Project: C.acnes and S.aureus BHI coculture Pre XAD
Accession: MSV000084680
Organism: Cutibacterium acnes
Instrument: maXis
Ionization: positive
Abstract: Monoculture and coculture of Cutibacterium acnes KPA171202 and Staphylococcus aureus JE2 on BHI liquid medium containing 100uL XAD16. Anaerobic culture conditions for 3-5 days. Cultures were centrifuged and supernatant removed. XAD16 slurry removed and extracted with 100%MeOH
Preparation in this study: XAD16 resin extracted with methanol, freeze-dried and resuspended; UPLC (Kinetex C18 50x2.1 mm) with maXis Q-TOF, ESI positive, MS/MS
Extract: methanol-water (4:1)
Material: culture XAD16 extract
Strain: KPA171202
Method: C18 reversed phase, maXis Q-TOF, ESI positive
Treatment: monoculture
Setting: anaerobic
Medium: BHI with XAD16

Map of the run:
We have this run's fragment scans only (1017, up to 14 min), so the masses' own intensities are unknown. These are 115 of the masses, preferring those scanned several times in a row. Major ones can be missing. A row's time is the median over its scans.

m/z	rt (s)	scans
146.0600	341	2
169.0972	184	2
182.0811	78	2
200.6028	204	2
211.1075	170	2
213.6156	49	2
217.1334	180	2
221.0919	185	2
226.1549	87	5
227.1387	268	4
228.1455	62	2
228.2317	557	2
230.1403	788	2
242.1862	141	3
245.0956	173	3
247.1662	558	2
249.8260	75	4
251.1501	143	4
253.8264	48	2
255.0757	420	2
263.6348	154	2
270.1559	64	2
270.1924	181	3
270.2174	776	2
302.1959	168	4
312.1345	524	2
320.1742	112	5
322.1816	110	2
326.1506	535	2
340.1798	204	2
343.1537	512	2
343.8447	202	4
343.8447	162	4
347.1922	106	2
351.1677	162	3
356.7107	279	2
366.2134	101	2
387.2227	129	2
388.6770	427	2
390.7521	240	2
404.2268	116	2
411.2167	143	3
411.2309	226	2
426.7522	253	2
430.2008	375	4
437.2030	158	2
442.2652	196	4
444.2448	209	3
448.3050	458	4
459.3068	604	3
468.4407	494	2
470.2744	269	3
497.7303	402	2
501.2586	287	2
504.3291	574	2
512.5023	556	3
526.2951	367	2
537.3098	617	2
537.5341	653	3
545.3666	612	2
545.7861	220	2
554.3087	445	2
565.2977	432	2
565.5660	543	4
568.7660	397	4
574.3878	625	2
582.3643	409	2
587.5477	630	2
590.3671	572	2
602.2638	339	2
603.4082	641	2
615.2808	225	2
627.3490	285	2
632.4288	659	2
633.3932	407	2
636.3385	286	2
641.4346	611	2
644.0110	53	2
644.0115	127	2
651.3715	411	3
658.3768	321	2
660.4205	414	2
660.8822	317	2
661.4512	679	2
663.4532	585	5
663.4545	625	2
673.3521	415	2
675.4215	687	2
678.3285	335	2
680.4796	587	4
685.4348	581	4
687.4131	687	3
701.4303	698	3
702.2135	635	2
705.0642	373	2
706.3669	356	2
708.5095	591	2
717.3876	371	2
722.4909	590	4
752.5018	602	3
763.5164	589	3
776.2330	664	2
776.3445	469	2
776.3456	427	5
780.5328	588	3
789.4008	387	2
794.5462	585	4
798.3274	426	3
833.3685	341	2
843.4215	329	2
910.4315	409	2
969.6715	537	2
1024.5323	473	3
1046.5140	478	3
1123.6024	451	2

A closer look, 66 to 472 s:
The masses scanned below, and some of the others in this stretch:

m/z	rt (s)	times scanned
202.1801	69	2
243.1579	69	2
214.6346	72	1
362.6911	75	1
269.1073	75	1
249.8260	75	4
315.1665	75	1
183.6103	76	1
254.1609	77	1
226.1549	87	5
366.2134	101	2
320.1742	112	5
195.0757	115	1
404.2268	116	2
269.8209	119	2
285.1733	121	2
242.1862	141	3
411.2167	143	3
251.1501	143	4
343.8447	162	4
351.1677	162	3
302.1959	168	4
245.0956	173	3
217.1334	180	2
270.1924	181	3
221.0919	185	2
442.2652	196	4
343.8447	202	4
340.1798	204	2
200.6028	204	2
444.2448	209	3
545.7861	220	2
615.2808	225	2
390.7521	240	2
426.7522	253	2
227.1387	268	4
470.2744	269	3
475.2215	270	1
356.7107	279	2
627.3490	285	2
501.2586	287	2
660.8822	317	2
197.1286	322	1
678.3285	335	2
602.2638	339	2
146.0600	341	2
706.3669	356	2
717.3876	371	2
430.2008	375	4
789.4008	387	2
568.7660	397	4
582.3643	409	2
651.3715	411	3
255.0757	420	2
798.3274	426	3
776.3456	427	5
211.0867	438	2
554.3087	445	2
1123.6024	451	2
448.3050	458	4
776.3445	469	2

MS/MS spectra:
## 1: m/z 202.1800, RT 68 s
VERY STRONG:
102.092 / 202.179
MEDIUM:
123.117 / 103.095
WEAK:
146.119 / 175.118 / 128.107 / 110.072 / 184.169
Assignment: [M+H]+ of C11H23NO2; best candidate, uncertain: 4-Hydroxy-1-(2-hydroxyethyl)-2,2,6,6-tetramethylpiperidine, CC1(C)CC(O)CC(C)(C)N1CCO.
Assigned peaks: 102.092 = C5H12NO+; 123.117 = C9H15+; 202.179 = C11H24NO2+ precursor
Structure candidates for C11H23NO2 [M+H]+, most likely first: 4-Hydroxy-1-(2-hydroxyethyl)-2,2,6,6-tetramethylpiperidine, CC1(C)CC(O)CC(C)(C)N1CCO 0.70; 1-(2-hydroxyethyl)-2,2,5,6-tetramethylpiperidin-4-ol, CC1C(O)CC(C)(C)N(CCO)C1C 0.03; other 0.27

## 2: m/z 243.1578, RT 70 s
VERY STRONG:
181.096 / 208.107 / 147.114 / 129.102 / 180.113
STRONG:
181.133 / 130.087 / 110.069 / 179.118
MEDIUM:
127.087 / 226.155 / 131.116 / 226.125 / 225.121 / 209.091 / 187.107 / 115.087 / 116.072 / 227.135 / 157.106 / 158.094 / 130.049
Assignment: No annotation.

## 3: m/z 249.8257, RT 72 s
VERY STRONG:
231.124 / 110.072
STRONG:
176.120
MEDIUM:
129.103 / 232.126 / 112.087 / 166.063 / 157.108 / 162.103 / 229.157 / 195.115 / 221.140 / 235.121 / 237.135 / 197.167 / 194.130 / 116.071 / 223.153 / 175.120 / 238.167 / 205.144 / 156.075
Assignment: Unassigned.

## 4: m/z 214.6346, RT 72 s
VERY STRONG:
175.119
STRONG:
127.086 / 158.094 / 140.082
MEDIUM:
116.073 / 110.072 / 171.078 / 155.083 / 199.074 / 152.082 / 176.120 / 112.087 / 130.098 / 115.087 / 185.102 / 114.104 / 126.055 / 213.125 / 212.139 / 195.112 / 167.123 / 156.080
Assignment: Unassigned.

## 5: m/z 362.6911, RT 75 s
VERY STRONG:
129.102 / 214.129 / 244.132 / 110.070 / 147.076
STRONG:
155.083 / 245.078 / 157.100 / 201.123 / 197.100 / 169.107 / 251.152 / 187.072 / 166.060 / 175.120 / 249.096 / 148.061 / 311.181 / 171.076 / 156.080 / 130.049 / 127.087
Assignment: By mass alone: 147.076 C5H11N2O3+, 129.102 C6H13N2O+.

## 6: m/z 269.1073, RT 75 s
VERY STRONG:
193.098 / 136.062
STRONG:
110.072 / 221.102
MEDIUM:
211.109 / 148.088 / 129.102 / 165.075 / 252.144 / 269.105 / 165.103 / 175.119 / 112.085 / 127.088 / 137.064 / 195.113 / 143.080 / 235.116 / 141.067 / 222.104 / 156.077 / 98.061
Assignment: By mass alone: 156.077 C6H10N3O2+, 129.102 C6H13N2O+.

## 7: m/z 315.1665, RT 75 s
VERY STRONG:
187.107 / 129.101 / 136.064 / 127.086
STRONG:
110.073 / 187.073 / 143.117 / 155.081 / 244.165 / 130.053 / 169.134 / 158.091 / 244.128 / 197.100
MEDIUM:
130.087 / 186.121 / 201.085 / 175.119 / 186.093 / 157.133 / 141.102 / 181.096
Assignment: By mass alone: 169.134 C9H17N2O+, 141.102 C7H13N2O+, 127.086 C6H11N2O+.

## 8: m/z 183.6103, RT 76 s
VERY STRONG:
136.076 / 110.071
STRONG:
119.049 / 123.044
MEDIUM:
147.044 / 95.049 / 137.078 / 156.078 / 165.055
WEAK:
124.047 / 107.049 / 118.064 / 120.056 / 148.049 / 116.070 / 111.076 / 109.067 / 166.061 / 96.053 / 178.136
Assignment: Not annotated.

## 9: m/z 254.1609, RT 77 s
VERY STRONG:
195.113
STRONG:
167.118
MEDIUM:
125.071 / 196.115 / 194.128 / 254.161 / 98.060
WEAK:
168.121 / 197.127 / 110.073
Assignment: [M+H]+ of C11H19N5O2; a weak lead is Verpacamide A, NC(N)=NCCCC1NC(=O)C2CCCN2C1=O or something close to it.
Assigned peaks: 98.060 = C5H8NO+; 125.071 = C6H9N2O+; 167.118 = C9H15N2O+ loss of C2H5N3O; 194.128 = C10H16N3O+ loss of CH4N2O; 195.113 = C10H15N2O2+ loss of CH5N3; 254.161 = C11H20N5O2+ precursor

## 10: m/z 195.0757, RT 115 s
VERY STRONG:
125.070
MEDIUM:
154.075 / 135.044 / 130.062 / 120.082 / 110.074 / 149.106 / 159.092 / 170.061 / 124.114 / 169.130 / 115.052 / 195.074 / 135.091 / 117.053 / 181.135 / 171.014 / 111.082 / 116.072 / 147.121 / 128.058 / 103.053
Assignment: Composition C9H11N2O3+; not identified further. A better scan would help confirm this.
Assigned peaks: 120.082 = C8H10N+ loss of CHNO3; 125.070 = C6H9N2O+ loss of C3H2O2; 135.044 = C8H7O2+ loss of CH4N2O; 154.075 = C7H10N2O2+•; 195.074 = C9H11N2O3+ precursor

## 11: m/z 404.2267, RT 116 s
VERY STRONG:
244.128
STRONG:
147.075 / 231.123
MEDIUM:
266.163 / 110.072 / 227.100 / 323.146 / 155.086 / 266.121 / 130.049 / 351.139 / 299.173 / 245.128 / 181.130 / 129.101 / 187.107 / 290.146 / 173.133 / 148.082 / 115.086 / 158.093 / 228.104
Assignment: By mass alone: 173.133 C13H17+, 130.049 C5H8NO3+, 115.086 C5H11N2O+.

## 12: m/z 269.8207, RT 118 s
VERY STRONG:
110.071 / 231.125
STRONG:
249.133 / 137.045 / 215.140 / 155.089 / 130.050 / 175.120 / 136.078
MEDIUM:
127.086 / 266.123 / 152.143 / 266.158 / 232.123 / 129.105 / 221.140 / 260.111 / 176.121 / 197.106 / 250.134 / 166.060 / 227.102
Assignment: No confident match or formula.

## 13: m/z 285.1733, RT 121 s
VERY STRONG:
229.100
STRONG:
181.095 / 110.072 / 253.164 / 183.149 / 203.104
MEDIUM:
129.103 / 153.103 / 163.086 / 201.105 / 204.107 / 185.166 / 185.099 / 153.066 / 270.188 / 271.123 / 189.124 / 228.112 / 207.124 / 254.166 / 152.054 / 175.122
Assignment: By mass alone: 153.103 C8H13N2O+, 129.103 C6H13N2O+.

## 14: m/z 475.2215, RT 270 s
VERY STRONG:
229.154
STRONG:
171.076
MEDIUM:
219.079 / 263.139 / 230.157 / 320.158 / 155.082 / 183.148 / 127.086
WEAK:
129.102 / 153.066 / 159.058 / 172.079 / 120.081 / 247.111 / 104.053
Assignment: Ion C20H35N4O7S+, likely [M+H]+ of C20H34N4O7S; structure open.

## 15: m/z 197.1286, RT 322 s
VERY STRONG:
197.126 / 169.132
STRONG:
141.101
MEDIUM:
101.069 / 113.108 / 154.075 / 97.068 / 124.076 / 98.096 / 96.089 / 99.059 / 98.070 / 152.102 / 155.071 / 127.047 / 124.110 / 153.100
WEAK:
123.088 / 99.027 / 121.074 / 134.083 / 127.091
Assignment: By mass alone: 124.076 C7H10NO+, 113.108 C6H13N2+, 98.096 C6H12N+.

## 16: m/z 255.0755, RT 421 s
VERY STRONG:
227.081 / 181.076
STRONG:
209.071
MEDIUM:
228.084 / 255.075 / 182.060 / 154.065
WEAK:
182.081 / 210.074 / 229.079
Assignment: Ion C14H11N2O3+, likely [M+H]+ of C14H10N2O3; structure open.
Assigned peaks: 154.065 = C11H8N+; 181.076 = C12H9N2+ loss of C2H2O3; 182.060 = C12H8NO+ loss of C2H3NO2; 209.071 = C13H9N2O+ loss of CH2O2; 227.081 = C13H11N2O2+ loss of CO; 255.075 = C14H11N2O3+ precursor
Structure candidates for C14H10N2O3 [M+H]+, most likely first: 9H-Pyrido(3,4-b)indole-3-carboxylic acid, 1-acetyl-, CC(=O)c1nc(C(=O)O)cc2c1[nH]c1ccccc12 0.15; O=C(O)c1cc2c([nH]c3ccccc32)c(C=CO)n1 (in silico) 0.10; other 0.75

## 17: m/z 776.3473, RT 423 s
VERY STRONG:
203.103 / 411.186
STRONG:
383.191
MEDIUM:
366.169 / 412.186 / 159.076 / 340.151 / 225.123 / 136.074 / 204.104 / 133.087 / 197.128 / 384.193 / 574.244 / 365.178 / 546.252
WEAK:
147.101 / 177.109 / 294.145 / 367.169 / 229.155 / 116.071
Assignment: Ion C35H50N7O13+, likely [M+H]+ of C35H49N7O13; structure open. Class: Polypeptides.
Assigned peaks: 136.074 = C6H8N4+•; 147.101 = C7H15O3+; 159.076 = C6H11N2O3+; 197.128 = C10H17N2O2+; 203.103 = C8H15N2O4+; 225.123 = C11H17N2O3+; 365.178 = C12H25N6O7+; 383.191 = C16H31O10+; 412.186 = C22H26N3O5+; 546.252 = C21H36N7O10+
Structure candidates for C35H49N7O13 [M+H]+, most likely first: CC(C)CC(NC(=O)C1CCC(=O)N1)C(=O)NC(CC(=O)O)C(=O)NC(C)C(=O)NC(Cc1ccc(O)cc1)C(=O)N1CCCC1C(=O)NC(CO)C(=O)O (in silico) 0.10; other 0.90

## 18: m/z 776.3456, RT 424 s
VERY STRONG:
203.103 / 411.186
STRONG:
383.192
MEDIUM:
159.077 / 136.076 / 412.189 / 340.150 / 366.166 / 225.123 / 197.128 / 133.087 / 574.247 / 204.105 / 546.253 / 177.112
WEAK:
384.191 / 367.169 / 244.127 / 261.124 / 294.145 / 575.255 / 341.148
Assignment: Ion C35H50N7O13+, likely [M+H]+ of C35H49N7O13; structure open. Class: Polypeptides.
Assigned peaks: 133.087 = C6H13O3+; 136.076 = C8H10NO+; 177.112 = C8H17O4+; 203.103 = C8H15N2O4+; 225.123 = C11H17N2O3+; 340.150 = C15H22N3O6+; 384.191 = C21H26N3O4+; 574.247 = C22H36N7O11+
Structure candidates for C35H49N7O13 [M+H]+, most likely first: CC(C)CC(NC(=O)C1CCC(=O)N1)C(=O)NC(CC(=O)O)C(=O)NC(C)C(=O)NC(Cc1ccc(O)cc1)C(=O)N1CCCC1C(=O)NC(CO)C(=O)O (in silico) 0.10; other 0.90

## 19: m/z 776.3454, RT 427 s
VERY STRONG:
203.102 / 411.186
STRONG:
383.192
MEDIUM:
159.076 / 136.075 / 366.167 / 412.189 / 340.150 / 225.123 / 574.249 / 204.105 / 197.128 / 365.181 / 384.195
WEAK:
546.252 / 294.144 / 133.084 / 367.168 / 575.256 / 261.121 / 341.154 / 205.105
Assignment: Ion C35H50N7O13+, likely [M+H]+ of C35H49N7O13; structure open.
Assigned peaks: 136.075 = C8H10NO+; 159.076 = C6H11N2O3+; 197.128 = C10H17N2O2+; 203.102 = C8H15N2O4+; 225.123 = C11H17N2O3+; 340.150 = C15H22N3O6+; 546.252 = C21H36N7O10+
Structure candidates for C35H49N7O13 [M+H]+, most likely first: CC(C)CC(NC(=O)C1CCC(=O)N1)C(=O)NC(CC(=O)O)C(=O)NC(C)C(=O)NC(Cc1ccc(O)cc1)C(=O)N1CCCC1C(=O)NC(CO)C(=O)O (in silico) 0.10; other 0.90

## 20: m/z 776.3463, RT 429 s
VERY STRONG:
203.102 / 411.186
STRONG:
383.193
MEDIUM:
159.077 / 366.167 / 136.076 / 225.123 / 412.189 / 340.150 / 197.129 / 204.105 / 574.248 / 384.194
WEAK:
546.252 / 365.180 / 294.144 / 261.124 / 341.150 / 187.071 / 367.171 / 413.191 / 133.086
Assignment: Ion C35H50N7O13+, likely [M+H]+ of C35H49N7O13; structure open.
Assigned peaks: 136.076 = C8H10NO+; 159.077 = C6H11N2O3+; 197.129 = C10H17N2O2+; 203.102 = C8H15N2O4+; 225.123 = C11H17N2O3+; 261.124 = C14H17N2O3+; 294.144 = C14H20N3O4+; 340.150 = C15H22N3O6+; 365.180 = C16H29O9+; 383.193 = C17H27N4O6+; 546.252 = C21H36N7O10+
Structure candidates for C35H49N7O13 [M+H]+, most likely first: CC(C)CC(NC(=O)C1CCC(=O)N1)C(=O)NC(CC(=O)O)C(=O)NC(C)C(=O)NC(Cc1ccc(O)cc1)C(=O)N1CCCC1C(=O)NC(CO)C(=O)O (in silico) 0.10; other 0.90

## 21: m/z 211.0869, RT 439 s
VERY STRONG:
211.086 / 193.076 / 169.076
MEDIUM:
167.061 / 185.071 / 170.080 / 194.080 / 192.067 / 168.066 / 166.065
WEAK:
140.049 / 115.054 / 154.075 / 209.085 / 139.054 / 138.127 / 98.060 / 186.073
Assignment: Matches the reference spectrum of 1-acetyl beta carboline. Formula C13H10N2O, ion [M+H]+, structure CC(=O)c1nccc2c1[nH]c1ccccc12.
Assigned peaks: 166.065 = C12H8N+ loss of CH3NO; 167.061 = C11H7N2+ loss of C2H4O; 169.076 = C11H9N2+ loss of C2H2O; 185.071 = C11H9N2O+ loss of C2H2; 193.076 = C13H9N2+ loss of H2O; 211.086 = C13H11N2O+ precursor

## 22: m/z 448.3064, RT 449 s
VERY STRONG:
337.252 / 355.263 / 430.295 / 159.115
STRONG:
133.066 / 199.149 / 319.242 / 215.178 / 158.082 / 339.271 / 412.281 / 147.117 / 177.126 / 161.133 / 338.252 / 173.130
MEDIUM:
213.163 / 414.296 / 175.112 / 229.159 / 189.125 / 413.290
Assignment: Composition C26H42NO5+; not identified further.
Assigned peaks: 133.066 = C9H9O+; 147.117 = C11H15+; 158.082 = C7H12NO3+; 161.133 = C12H17+; 175.112 = C12H15O+; 213.163 = C16H21+; 229.159 = C16H21O+; 319.242 = C24H31+; 337.252 = C24H33O+; 355.263 = C24H35O2+ loss of C2H7NO3; 430.295 = C26H40NO4+ loss of H2O

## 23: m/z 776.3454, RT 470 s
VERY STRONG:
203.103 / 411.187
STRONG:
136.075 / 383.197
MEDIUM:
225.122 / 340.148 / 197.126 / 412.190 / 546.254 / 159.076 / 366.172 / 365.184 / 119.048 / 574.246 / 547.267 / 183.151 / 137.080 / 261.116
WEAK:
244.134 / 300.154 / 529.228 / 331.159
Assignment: Ion C35H50N7O13+, likely [M+H]+ of C35H49N7O13; structure open.
Assigned peaks: 136.075 = C6H8N4+•; 159.076 = C6H11N2O3+; 203.103 = C8H15N2O4+; 225.122 = C11H17N2O3+; 244.134 = C15H18NO2+; 366.172 = C23H20N5+; 574.246 = C22H36N7O11+
Structure candidates for C35H49N7O13 [M+H]+, most likely first: CC(C)CC(NC(=O)C1CCC(=O)N1)C(=O)NC(CC(=O)O)C(=O)NC(C)C(=O)NC(Cc1ccc(O)cc1)C(=O)N1CCCC1C(=O)NC(CO)C(=O)O (in silico) 0.10; other 0.90

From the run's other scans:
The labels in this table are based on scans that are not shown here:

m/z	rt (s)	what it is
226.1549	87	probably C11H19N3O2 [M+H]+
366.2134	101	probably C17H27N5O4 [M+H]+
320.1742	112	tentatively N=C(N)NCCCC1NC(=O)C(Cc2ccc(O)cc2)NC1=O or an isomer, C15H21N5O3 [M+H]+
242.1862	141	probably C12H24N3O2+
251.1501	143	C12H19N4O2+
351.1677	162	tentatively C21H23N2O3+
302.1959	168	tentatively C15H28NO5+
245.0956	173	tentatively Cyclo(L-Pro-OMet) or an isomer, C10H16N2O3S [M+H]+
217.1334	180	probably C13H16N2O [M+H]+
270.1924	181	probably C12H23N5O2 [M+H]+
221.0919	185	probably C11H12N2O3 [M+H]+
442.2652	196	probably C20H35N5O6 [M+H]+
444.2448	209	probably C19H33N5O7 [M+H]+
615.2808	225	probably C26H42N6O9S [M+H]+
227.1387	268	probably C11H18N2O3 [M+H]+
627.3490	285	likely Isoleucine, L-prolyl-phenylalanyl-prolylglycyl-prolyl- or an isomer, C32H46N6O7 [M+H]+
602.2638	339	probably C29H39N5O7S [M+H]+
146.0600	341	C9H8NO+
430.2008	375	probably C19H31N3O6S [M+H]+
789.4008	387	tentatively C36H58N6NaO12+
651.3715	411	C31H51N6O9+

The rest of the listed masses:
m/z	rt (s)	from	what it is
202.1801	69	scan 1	tentatively 4-Hydroxy-1-(2-hydroxyethyl)-2,2,6,6-tetramethylpiperidine, C11H23NO2 [M+H]+, usually a lab contaminant
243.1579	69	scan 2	not assigned
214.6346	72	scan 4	not assigned
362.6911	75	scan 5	not assigned
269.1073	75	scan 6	not assigned
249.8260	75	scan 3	not assigned
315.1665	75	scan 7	not assigned
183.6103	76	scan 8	not assigned
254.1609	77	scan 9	tentatively Verpacamide A or an isomer, C11H19N5O2 [M+H]+
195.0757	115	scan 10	probably C9H11N2O3+
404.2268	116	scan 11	not assigned
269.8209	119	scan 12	not assigned
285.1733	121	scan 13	not assigned
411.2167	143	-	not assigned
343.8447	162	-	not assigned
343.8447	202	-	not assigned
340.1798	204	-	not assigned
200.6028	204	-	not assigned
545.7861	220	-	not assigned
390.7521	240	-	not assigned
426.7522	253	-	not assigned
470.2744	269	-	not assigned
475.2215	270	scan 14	probably C20H34N4O7S [M+H]+
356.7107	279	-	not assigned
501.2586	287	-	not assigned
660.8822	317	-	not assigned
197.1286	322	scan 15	not assigned
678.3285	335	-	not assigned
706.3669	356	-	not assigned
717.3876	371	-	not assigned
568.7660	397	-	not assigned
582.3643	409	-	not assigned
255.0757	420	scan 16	probably C14H10N2O3 [M+H]+
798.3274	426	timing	probably [M+Na]+ of the molecule that gives 776.3456 (C35H49N7O13)
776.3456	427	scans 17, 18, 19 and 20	probably C35H49N7O13 [M+H]+
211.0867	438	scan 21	putatively 1-acetyl beta carboline, C13H10N2O [M+H]+
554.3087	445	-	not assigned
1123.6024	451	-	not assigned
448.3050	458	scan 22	C26H42NO5+
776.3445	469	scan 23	probably C35H49N7O13 [M+H]+

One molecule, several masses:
- At 427 s, 2 masses probably come from one molecule, C35H49N7O13: 776.3456 [M+H]+ and 798.3274 [M+Na]+.